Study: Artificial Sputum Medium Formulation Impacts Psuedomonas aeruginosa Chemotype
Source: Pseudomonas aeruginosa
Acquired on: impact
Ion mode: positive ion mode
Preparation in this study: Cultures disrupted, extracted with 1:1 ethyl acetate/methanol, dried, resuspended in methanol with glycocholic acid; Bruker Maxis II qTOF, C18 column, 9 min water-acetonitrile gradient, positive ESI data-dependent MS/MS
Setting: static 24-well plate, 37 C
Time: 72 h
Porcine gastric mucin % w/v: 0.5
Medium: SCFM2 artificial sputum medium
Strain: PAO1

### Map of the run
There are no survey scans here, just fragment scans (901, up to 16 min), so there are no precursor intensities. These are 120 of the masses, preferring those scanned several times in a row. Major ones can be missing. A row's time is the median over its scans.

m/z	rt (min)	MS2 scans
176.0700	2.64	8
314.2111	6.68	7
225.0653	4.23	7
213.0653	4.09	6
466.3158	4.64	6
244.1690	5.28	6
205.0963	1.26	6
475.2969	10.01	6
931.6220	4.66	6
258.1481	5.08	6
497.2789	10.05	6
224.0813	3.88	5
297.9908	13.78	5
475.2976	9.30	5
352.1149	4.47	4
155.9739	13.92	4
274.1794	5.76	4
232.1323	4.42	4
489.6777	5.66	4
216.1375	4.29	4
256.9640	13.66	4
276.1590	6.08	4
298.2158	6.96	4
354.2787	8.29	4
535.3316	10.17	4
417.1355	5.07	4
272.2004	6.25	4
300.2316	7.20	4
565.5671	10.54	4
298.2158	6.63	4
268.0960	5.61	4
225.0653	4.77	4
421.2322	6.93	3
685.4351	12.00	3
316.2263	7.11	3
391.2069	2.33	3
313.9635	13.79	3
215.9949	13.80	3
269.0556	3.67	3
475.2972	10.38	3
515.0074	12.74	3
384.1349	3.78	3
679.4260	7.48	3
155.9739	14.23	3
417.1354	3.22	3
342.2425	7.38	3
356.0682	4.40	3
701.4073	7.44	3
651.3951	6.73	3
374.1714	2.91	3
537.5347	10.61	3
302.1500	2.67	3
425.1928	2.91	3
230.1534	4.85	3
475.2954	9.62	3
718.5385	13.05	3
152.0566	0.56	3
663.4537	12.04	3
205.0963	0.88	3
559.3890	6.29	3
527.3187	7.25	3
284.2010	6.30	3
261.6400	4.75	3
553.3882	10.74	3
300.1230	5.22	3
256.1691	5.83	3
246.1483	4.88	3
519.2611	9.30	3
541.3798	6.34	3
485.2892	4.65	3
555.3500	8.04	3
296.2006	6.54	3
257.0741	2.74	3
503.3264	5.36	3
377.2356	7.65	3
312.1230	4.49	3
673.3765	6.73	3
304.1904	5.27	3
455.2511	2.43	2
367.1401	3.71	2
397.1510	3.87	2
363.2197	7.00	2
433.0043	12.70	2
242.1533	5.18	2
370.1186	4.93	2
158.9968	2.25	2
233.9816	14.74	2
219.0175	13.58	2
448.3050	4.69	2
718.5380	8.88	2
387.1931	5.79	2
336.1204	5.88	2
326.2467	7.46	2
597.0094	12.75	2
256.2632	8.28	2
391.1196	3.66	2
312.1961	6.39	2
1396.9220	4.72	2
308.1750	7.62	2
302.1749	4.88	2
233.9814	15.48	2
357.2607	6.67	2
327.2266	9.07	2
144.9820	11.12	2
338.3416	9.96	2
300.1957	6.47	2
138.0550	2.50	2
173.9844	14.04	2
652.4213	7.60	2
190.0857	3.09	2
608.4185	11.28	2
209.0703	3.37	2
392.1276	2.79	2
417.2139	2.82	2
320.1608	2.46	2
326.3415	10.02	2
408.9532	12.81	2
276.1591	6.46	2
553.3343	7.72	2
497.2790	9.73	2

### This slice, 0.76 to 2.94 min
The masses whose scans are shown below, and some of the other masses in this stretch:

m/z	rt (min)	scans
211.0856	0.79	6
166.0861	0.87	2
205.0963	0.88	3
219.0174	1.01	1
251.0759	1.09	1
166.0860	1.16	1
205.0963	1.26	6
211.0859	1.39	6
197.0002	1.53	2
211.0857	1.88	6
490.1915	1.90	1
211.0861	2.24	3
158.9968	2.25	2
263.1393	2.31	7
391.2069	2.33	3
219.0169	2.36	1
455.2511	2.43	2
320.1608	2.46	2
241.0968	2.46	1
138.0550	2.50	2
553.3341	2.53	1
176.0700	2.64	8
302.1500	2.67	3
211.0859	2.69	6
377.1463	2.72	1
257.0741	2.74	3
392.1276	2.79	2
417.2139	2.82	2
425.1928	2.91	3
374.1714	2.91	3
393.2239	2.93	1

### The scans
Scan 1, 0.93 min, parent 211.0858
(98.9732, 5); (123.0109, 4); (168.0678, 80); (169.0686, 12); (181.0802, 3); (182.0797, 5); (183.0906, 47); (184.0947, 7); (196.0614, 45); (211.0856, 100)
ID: Ion C13H11N2O+, likely [M+H]+ of C13H10N2O; structure open. A better scan would help confirm this.
Possible structures (probability):
0.20 Pyocyanin, C[n+]1c2ccccc2nc2c([O-])cccc21 as [M+H]+
0.04 C[n+]1c2ccccc2nc2cc(O)ccc21 as [M]+
0.76 something else
Peaks:
211.0856 precursor
183.0906 C12H11N2+ (CO lost)
168.0678 C11H8N2+•

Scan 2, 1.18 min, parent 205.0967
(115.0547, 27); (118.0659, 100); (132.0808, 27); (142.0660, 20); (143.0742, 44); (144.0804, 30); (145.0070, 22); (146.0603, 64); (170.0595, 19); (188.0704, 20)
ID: [M+H]+ of C11H12N2O2, probably Tryptophan, NC(Cc1c[nH]c2ccccc12)C(=O)O. Class: Indoles and derivatives.
Possible structures for C11H12N2O2 [M+H]+ (probability):
0.70 Tryptophan, NC(Cc1c[nH]c2ccccc12)C(=O)O
0.30 something else
Peaks:
188.0704 C11H10NO2+ (NH3 lost)
170.0595 C11H8NO+ (H2O + NH3 lost)
146.0603 C9H8NO+ (C2H5NO lost)
144.0804 C10H10N+ (CH3NO2 lost)
142.0660 C10H8N+ (CH5NO2 lost)
132.0808 C9H10N+ (C2H3NO2 lost)
118.0659 C8H8N+ (C3H5NO2 lost)
115.0547 C9H7+ (C2H6N2O2 lost)

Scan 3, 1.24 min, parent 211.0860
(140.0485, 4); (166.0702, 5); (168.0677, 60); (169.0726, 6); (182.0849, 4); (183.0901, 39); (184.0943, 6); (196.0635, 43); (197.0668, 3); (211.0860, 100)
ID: Ion C13H11N2O+, likely [M+H]+ of C13H10N2O; structure open. A better scan would help confirm this.
Possible structures (probability):
0.30 Pyocyanin, C[n+]1c2ccccc2nc2c([O-])cccc21 as [M+H]+
0.08 C[n+]1c2ccccc2nc2cc(O)ccc21 as [M]+
0.62 something else
Peaks:
211.0860 precursor
196.0635 C12H8N2O+•
168.0677 C11H8N2+•
140.0485 C10H6N+ (C3H5NO lost)

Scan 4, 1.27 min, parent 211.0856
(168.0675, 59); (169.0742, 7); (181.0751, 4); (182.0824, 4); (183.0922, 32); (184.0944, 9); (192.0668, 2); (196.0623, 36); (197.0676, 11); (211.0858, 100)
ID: Ion C13H11N2O+, likely [M+H]+ of C13H10N2O; structure open. A better scan would help confirm this.
Possible structures (probability):
0.30 Pyocyanin, C[n+]1c2ccccc2nc2c([O-])cccc21 as [M+H]+
0.03 C[n+]1c2ccccc2nc2cc(O)ccc21 as [M]+
0.67 something else
Peaks:
211.0858 precursor
196.0623 C12H8N2O+•
183.0922 C12H11N2+ (CO lost)
181.0751 C12H9N2+ (CH2O lost)
168.0675 C11H8N2+•

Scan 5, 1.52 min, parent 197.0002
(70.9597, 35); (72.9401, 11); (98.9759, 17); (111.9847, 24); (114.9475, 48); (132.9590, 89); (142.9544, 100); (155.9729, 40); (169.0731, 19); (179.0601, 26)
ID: Likely inorganic or metal-containing ion.

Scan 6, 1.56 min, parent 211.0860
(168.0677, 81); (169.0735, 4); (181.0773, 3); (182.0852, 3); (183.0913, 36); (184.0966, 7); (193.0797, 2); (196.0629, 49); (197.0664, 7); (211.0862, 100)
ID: Ion C13H11N2O+, likely [M+H]+ of C13H10N2O; structure open. A better scan would help confirm this.
Possible structures (probability):
0.32 Pyocyanin, C[n+]1c2ccccc2nc2c([O-])cccc21 as [M+H]+
0.06 C[n+]1c2ccccc2nc2cc(O)ccc21 as [M]+
0.62 something else
Peaks:
211.0862 precursor
196.0629 C12H8N2O+•
183.0913 C12H11N2+ (CO lost)
168.0677 C11H8N2+•

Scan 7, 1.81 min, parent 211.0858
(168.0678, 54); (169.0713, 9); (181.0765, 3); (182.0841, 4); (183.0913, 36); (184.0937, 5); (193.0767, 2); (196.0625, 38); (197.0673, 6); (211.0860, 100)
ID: [M+H]+ of Pyocyanin (C13H10N2O); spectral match. Cn1c2cccc(=O)c-2nc2ccccc21 Stereochemistry is not determined. Belongs to Organoheterocyclic compounds > Diazanaphthalenes.
Peaks:
211.0860 precursor
196.0625 C12H8N2O+•
193.0767 C13H9N2+ (H2O lost)
183.0913 C12H11N2+ (CO lost)
181.0765 C12H9N2+ (CH2O lost)
168.0678 C11H8N2+•

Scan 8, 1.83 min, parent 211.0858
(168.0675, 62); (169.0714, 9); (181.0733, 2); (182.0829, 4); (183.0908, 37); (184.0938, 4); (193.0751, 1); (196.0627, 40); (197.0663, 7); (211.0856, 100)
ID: [M+H]+ of Pyocyanin (C13H10N2O); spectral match. Cn1c2cccc(=O)c-2nc2ccccc21. Class: Diazanaphthalenes.
Peaks:
211.0856 precursor
196.0627 C12H8N2O+•
193.0751 C13H9N2+ (H2O lost)
183.0908 C12H11N2+ (CO lost)
168.0675 C11H8N2+•

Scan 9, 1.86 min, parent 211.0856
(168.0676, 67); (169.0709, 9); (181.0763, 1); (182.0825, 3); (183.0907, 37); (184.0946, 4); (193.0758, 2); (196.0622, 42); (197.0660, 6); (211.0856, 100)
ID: [M+H]+ of Pyocyanin (C13H10N2O); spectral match. Cn1c2cccc(=O)c-2nc2ccccc21. Compound class: Organoheterocyclic compounds > Diazanaphthalenes.
Peaks:
211.0856 precursor
196.0622 C12H8N2O+•
193.0758 C13H9N2+ (H2O lost)
183.0907 C12H11N2+ (CO lost)
181.0763 C12H9N2+ (CH2O lost)
168.0676 C11H8N2+•

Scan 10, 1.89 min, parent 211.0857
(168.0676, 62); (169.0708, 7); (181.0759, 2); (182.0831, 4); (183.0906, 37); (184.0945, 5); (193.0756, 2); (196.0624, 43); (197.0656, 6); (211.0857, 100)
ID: [M+H]+, C13H10N2O, c12nc3ccccc3n(C)c-1cccc2=O, Pyocyanin [level 2]. Compound class: Organoheterocyclic compounds / Diazanaphthalenes.
Peaks:
211.0857 precursor
196.0624 C12H8N2O+•
193.0756 C13H9N2+ (H2O lost)
183.0906 C12H11N2+ (CO lost)
181.0759 C12H9N2+ (CH2O lost)
168.0676 C11H8N2+•

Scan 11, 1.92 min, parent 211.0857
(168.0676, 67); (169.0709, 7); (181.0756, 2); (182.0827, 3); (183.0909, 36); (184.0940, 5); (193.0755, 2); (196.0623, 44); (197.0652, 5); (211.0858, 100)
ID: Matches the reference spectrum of Pyocyanin. Formula C13H10N2O, ion [M+H]+, structure Cn1c2cccc(=O)c-2nc2ccccc21. Class: Diazanaphthalenes.
Peaks:
211.0858 precursor
196.0623 C12H8N2O+•
193.0755 C13H9N2+ (H2O lost)
183.0909 C12H11N2+ (CO lost)
181.0756 C12H9N2+ (CH2O lost)
168.0676 C11H8N2+•

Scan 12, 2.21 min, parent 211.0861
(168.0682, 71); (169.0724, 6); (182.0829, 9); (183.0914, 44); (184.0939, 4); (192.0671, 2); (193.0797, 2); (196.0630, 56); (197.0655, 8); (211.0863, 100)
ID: Putatively Pyocyanin (C13H10N2O, [M+H]+): Cn1c2cccc(=O)c-2nc2ccccc21. Class: Organoheterocyclic compounds / Diazanaphthalenes.
Peaks:
211.0863 precursor
196.0630 C12H8N2O+•
183.0914 C12H11N2+ (CO lost)
182.0829 C12H10N2+•
168.0682 C11H8N2+•

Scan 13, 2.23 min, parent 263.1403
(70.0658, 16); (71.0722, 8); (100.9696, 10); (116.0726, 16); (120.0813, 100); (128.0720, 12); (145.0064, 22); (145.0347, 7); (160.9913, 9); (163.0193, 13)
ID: Tentative formulas, best first: C11H23N2O3S+, score 0.10. By mass alone: 120.0813 C8H10N+, 70.0658 C4H8N+. Possible markers: 120.0813 (phenylalanine immonium), 70.0658 (proline immonium).

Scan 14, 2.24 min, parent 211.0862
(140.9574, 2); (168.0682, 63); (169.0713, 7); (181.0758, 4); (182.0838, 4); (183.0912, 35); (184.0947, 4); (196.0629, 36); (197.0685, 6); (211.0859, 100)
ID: Level 2: Pyocyanin | C13H10N2O | [M+H]+ | Cn1c2cccc(=O)c-2nc2ccccc21. Compound class: Diazanaphthalenes.
Peaks:
211.0859 precursor
196.0629 C12H8N2O+•
183.0912 C12H11N2+ (CO lost)
181.0758 C12H9N2+ (CH2O lost)
168.0682 C11H8N2+•

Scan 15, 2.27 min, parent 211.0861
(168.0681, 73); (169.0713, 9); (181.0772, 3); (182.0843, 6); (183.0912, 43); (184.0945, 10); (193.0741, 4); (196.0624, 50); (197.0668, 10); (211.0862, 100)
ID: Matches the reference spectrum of Pyocyanin. Formula C13H10N2O, ion [M+H]+, structure Cn1c2cccc(=O)c-2nc2ccccc21. Regioisomers cannot be ruled out by MS2. Belongs to Diazanaphthalenes.
Peaks:
211.0862 precursor
196.0624 C12H8N2O+•
183.0912 C12H11N2+ (CO lost)
168.0681 C11H8N2+•

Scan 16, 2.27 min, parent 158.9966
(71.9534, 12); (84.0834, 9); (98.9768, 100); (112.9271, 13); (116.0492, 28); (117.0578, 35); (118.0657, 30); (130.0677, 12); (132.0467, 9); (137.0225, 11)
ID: Probably not a sample metabolite as such: iron adduct ion, FeC2H7N4O+.

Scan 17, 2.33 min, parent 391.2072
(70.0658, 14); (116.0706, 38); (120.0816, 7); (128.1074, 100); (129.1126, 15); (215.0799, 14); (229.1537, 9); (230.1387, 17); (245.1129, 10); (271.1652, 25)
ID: Ion C17H31N2O8+, likely [M+H]+ of C17H30N2O8; structure open. Class: Carboxylic acids and derivatives. A better scan would help confirm this.
Peaks:
271.1652 C13H23N2O4+
245.1129 C10H17N2O5+
230.1387 C11H20NO4+
229.1537 C11H21N2O3+
215.0799 C9H13NO5+•
128.1074 C7H14NO+
120.0816 C8H10N+
116.0706 C5H10NO2+
70.0658 C4H8N+

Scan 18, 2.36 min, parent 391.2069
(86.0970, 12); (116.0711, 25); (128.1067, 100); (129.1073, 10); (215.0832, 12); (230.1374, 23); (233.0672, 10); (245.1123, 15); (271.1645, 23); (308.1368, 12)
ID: Ion C17H31N2O8+, likely [M+H]+ of C17H30N2O8; structure open. Class: Carboxylic acids and derivatives. A better scan would help confirm this.
Peaks:
308.1368 C15H20N2O5+•
271.1645 C13H23N2O4+
245.1123 C10H17N2O5+
230.1374 C11H20NO4+
128.1067 C7H14NO+
116.0711 C5H10NO2+
86.0970 C5H12N+

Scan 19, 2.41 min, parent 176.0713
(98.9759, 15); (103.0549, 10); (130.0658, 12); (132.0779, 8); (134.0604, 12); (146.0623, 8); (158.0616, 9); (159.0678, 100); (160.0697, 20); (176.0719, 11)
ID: Ion C10H10NO2+, likely [M+H]+ of C10H9NO2; structure open. A better scan would help confirm this.
Possible structures for C10H9NO2 [M+H]+ (probability):
0.33 1-hydroxy-2-methylquinolin-4-one, Cc1cc(=O)c2ccccc2n1O
0.67 something else
Peaks:
176.0719 precursor
159.0678 C10H9NO+•
134.0604 C8H8NO+ (C2H2O lost)
130.0658 C9H8N+ (CH2O2 lost)
103.0549 C8H7+ (C2H3NO2 lost)

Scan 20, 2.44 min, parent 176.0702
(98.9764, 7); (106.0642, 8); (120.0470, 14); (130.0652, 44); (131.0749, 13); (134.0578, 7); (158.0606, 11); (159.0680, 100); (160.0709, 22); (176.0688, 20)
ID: Ion C10H10NO2+, likely [M+H]+ of C10H9NO2; structure open. A better scan would help confirm this.
Possible structures for C10H9NO2 [M+H]+ (probability):
0.12 Cc1cc(O)c2ccccc2[n+]1[O-] (in silico)
0.88 something else
Peaks:
176.0688 precursor
159.0680 C10H9NO+•
158.0606 C10H8NO+ (H2O lost)
130.0652 C9H8N+ (CH2O2 lost)
106.0642 C7H8N+ (C3H2O2 lost)

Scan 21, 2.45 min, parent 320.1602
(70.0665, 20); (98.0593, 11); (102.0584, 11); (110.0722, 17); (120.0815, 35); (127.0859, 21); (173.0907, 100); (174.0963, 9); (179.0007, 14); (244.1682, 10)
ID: Ion formula probably C16H22N3O4+. A better scan would help confirm this.

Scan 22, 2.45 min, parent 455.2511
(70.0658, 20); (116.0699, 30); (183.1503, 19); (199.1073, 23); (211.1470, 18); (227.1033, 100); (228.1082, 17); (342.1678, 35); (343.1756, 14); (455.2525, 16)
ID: Ion C21H35N4O7+, likely [M+H]+ of C21H34N4O7; structure open. A better scan would help confirm this.
Peaks:
455.2525 precursor
227.1033 C10H15N2O4+
211.1470 C16H19+
199.1073 C9H15N2O3+
183.1503 C10H19N2O+
116.0699 C5H10NO2+
70.0658 C4H8N+

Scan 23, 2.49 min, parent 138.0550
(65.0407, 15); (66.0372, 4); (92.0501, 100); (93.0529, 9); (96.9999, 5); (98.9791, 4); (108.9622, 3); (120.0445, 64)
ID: Ion formula C7H8NO2+; adduct and structure open. Class: Benzene and substituted derivatives.
Peaks:
120.0445 C7H6NO+ (H2O lost)
92.0501 C6H6N+ (CH2O2 lost)

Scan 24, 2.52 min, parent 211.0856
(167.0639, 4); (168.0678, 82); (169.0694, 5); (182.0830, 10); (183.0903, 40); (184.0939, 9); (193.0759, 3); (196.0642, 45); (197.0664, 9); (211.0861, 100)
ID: [M+H]+, C13H10N2O, c12nc3ccccc3n(C)c-1cccc2=O, Pyocyanin [level 2]. Compound class: Organoheterocyclic compounds > Diazanaphthalenes.
Peaks:
211.0861 precursor
196.0642 C12H8N2O+•
193.0759 C13H9N2+ (H2O lost)
182.0830 C12H10N2+•
168.0678 C11H8N2+•

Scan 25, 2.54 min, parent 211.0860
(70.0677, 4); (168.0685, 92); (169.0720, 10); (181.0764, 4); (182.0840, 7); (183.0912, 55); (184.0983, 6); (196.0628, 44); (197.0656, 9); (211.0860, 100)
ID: [M+H]+ of Pyocyanin (C13H10N2O); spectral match. Cn1c2cccc(=O)c-2nc2ccccc21. Compound class: Organoheterocyclic compounds / Diazanaphthalenes.
Peaks:
211.0860 precursor
196.0628 C12H8N2O+•
183.0912 C12H11N2+ (CO lost)
181.0764 C12H9N2+ (CH2O lost)
168.0685 C11H8N2+•

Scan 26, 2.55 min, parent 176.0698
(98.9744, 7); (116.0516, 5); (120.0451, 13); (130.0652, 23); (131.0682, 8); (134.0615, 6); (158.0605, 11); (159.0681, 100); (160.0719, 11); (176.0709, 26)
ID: Ion C10H10NO2+, likely [M+H]+ of C10H9NO2; structure open. A better scan would help confirm this.
Possible structures for C10H9NO2 [M+H]+ (probability):
0.08 6-Methoxyquinoline N-oxide, COc1ccc2c(ccc[n+]2[O-])c1
0.06 Cc1cc(O)c2ccccc2[n+]1[O-] (in silico)
0.03 2-methoxy-1-oxidoquinolin-1-ium, COc1ccc2ccccc2[n+]1[O-]
0.83 something else
Peaks:
176.0709 precursor
159.0681 C10H9NO+•
158.0605 C10H8NO+ (H2O lost)
130.0652 C9H8N+ (CH2O2 lost)
120.0451 C7H6NO+ (C3H4O lost)

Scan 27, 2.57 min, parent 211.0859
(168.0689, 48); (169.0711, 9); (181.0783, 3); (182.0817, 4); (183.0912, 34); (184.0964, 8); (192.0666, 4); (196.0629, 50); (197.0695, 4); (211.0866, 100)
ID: Ion C13H11N2O+, likely [M+H]+ of C13H10N2O; structure open. A better scan would help confirm this.
Possible structures (probability):
0.32 Pyocyanin, C[n+]1c2ccccc2nc2c([O-])cccc21 as [M+H]+
0.10 C[n+]1c2ccccc2nc2cc(O)ccc21 as [M]+
0.58 something else
Peaks:
211.0866 precursor
196.0629 C12H8N2O+•
183.0912 C12H11N2+ (CO lost)
168.0689 C11H8N2+•

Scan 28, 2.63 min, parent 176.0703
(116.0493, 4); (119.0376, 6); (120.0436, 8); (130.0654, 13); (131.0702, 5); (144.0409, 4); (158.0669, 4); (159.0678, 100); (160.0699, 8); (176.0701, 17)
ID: Ion C10H10NO2+, likely [M+H]+ of C10H9NO2; structure open. A better scan would help confirm this.
Possible structures for C10H9NO2 [M+H]+ (probability):
0.15 Cc1cc(O)c2ccccc2[n+]1[O-] (in silico)
0.85 something else
Peaks:
176.0701 precursor
159.0678 C10H9NO+•
130.0654 C9H8N+ (CH2O2 lost)
120.0436 C7H6NO+ (C3H4O lost)

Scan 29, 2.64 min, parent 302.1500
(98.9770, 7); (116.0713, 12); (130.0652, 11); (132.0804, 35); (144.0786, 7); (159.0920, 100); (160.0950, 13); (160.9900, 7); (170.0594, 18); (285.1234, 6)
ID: Likely trp-pro, NC(Cc1c[nH]c2ccccc12)C(=O)N1CCCC1C(=O)O or a close isomer (C16H19N3O3, [M+H]+). Class: Carboxylic acids and derivatives.
Peaks:
285.1234 C16H17N2O3+ (NH3 lost)
170.0594 C11H8NO+
159.0920 C10H11N2+
132.0804 C9H10N+
130.0652 C9H8N+
116.0713 C5H10NO2+

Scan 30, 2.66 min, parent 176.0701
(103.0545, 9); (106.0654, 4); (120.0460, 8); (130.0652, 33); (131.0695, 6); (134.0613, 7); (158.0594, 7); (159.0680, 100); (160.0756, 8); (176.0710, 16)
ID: Ion C10H10NO2+, likely [M+H]+ of C10H9NO2; structure open. Class: Quinolines and derivatives.
Possible structures for C10H9NO2 [M+H]+ (probability):
0.46 1-hydroxy-2-methylquinolin-4-one, Cc1cc(=O)c2ccccc2n1O
0.54 something else
Peaks:
176.0710 precursor
159.0680 C10H9NO+•
158.0594 C10H8NO+ (H2O lost)
130.0652 C9H8N+ (CH2O2 lost)
106.0654 C7H8N+ (C3H2O2 lost)
103.0545 C8H7+ (C2H3NO2 lost)

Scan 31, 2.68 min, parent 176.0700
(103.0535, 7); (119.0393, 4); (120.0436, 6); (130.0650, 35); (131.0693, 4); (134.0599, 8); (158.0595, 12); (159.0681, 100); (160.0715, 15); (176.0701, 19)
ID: Ion C10H10NO2+, likely [M+H]+ of C10H9NO2; structure open. Class: Quinolines and derivatives.
Possible structures for C10H9NO2 [M+H]+ (probability):
0.46 1-hydroxy-2-methylquinolin-4-one, Cc1cc(=O)c2ccccc2n1O
0.54 something else
Peaks:
176.0701 precursor
159.0681 C10H9NO+•
158.0595 C10H8NO+ (H2O lost)
134.0599 C8H8NO+ (C2H2O lost)
130.0650 C9H8N+ (CH2O2 lost)
120.0436 C7H6NO+ (C3H4O lost)
103.0535 C8H7+ (C2H3NO2 lost)

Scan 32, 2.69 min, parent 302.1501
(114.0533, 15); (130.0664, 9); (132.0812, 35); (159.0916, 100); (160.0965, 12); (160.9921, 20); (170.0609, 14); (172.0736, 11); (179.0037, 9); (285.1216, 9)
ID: [M+H]+ of C16H19N3O3; a weak lead is trp-pro, NC(Cc1c[nH]c2ccccc12)C(=O)N1CCCC1C(=O)O or something close to it. Class: Carboxylic acids and derivatives. A better scan would help confirm this.
Possible structures for C16H19N3O3 [M+H]+ (probability):
0.39 trp-pro, NC(Cc1c[nH]c2ccccc12)C(=O)N1CCCC1C(=O)O
0.03 NC(Cc1cc2ccccc2[nH]1)C(=O)N1CCCC1C(=O)O
0.58 something else
Peaks:
285.1216 C16H17N2O3+ (NH3 lost)
170.0609 C11H8NO+
159.0916 C10H11N2+
132.0812 C9H10N+

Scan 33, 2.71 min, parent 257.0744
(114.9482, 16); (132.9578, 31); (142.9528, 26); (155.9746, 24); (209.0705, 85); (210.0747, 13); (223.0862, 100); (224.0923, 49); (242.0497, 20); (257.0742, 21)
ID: Mass differences fit H2S to 223.0862, CH4S to 209.0705.

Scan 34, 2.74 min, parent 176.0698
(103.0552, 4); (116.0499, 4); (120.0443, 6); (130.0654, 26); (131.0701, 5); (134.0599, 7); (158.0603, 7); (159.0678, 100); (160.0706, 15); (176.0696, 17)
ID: Ion C10H10NO2+, likely [M+H]+ of C10H9NO2; structure open. Class: Quinolines and derivatives.
Possible structures for C10H9NO2 [M+H]+ (probability):
0.46 1-hydroxy-2-methylquinolin-4-one, Cc1cc(=O)c2ccccc2n1O
0.54 something else
Peaks:
176.0696 precursor
159.0678 C10H9NO+•
158.0603 C10H8NO+ (H2O lost)
134.0599 C8H8NO+ (C2H2O lost)
130.0654 C9H8N+ (CH2O2 lost)
120.0443 C7H6NO+ (C3H4O lost)

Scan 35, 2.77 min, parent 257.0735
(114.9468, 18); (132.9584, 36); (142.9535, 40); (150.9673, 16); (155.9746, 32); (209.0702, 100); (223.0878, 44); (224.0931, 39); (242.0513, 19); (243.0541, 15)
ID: Ion formula probably C14H13N2OS+. The call may need more than this one scan.

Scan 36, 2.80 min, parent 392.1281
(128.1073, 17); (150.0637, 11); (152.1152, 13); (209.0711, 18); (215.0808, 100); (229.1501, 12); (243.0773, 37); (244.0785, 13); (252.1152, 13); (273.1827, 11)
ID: Ion formula probably C18H22N3O5S+. A better scan would help confirm this.
Peaks:
252.1152 C12H18N3OS+
243.0773 C13H11N2O3+
215.0808 C12H11N2O2+
209.0711 C13H9N2O+
128.1073 C7H14NO+

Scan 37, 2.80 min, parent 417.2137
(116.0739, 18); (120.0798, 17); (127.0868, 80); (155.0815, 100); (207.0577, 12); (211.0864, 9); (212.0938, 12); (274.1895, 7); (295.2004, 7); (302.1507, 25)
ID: Ion formula probably C21H29N4O5+.
Possible structures for C21H28N4O5 [M+H]+ (probability):
0.21 NC(Cc1ccccc1)C(=O)N1CCCC1C(=O)NCC(=O)N1CCCC1C(=O)O
0.06 NCC(=O)N1CCCC1C(=O)NC(Cc1ccccc1)C(=O)N1CCCC1C(=O)O (in silico)
0.73 something else
Peaks:
302.1507 C16H20N3O3+
212.0938 C13H12N2O+•
211.0864 C13H11N2O+
155.0815 C7H11N2O2+
127.0868 C6H11N2O+
120.0798 C8H10N+

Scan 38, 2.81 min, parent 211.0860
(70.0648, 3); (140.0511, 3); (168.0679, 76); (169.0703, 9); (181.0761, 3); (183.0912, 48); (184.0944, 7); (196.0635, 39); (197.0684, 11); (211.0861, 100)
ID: C13H10N2O, seen as [M+H]+. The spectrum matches Pyocyanin, Cn1c2cccc(=O)c-2nc2ccccc21 (MSI level 2). (Organoheterocyclic compounds > Diazanaphthalenes).
Peaks:
211.0861 precursor
196.0635 C12H8N2O+•
183.0912 C12H11N2+ (CO lost)
181.0761 C12H9N2+ (CH2O lost)
168.0679 C11H8N2+•

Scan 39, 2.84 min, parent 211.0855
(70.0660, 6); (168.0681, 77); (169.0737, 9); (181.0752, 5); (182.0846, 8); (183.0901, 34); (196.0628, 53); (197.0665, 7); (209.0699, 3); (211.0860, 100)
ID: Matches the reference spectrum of Pyocyanin. Formula C13H10N2O, ion [M+H]+, structure c1cccc2nc3c(=O)cccc-3n(C)c12. Compound class: Organoheterocyclic compounds / Diazanaphthalenes.
Peaks:
211.0860 precursor
196.0628 C12H8N2O+•
182.0846 C12H10N2+•
181.0752 C12H9N2+ (CH2O lost)
168.0681 C11H8N2+•

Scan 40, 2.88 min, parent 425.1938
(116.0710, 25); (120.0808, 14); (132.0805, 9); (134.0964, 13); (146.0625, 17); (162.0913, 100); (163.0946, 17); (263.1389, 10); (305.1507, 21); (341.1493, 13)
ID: By mass alone: 134.0964 C9H12N+, 132.0805 C9H10N+, 120.0808 C8H10N+, 116.0710 C5H10NO2+.

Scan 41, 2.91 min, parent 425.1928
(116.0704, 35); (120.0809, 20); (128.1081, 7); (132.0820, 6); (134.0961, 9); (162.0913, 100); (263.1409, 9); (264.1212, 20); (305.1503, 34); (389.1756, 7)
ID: Ion formula probably C20H29N2O8+. A better scan would help confirm this.
Peaks:
305.1503 C16H21N2O4+
162.0913 C10H12NO+
134.0961 C9H12N+
120.0809 C8H10N+
116.0704 C5H10NO2+

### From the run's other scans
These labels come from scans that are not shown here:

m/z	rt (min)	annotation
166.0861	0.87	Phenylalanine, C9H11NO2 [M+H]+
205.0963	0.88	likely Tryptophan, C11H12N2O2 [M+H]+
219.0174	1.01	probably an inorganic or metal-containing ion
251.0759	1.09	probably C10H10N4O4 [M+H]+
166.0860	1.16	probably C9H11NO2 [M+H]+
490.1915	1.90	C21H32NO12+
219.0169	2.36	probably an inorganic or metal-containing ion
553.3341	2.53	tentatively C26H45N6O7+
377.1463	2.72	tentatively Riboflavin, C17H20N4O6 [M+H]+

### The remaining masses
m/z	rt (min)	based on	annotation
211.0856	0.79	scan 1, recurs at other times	probably C13H10N2O [M+H]+ (perhaps background, or a peak's tail)
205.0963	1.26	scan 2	likely Tryptophan, C11H12N2O2 [M+H]+
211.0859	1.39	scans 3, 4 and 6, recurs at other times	probably C13H10N2O [M+H]+ (perhaps background, or a peak's tail)
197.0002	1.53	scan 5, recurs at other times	probably an inorganic or metal-containing ion (perhaps background, or a peak's tail)
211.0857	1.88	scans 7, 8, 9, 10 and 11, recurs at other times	putatively Pyocyanin, C13H10N2O [M+H]+ (perhaps background, or a peak's tail)
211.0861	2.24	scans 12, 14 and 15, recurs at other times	putatively Pyocyanin, C13H10N2O [M+H]+ (perhaps background, or a peak's tail)
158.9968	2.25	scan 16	probably an iron adduct ion
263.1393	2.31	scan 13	no label
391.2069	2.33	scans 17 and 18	probably C17H30N2O8 [M+H]+
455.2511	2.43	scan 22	probably C21H34N4O7 [M+H]+
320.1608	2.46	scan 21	tentatively C16H22N3O4+
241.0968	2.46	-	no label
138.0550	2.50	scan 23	C7H8NO2+
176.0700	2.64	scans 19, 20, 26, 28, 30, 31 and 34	probably C10H9NO2 [M+H]+
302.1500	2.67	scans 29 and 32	likely trp-pro or an isomer, C16H19N3O3 [M+H]+
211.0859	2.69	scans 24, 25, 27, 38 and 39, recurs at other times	putatively Pyocyanin, C13H10N2O [M+H]+ (perhaps background, or a peak's tail)
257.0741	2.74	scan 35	tentatively C14H13N2OS+
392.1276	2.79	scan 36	tentatively C18H22N3O5S+
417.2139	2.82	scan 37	tentatively C21H29N4O5+
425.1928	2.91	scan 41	tentatively C20H29N2O8+
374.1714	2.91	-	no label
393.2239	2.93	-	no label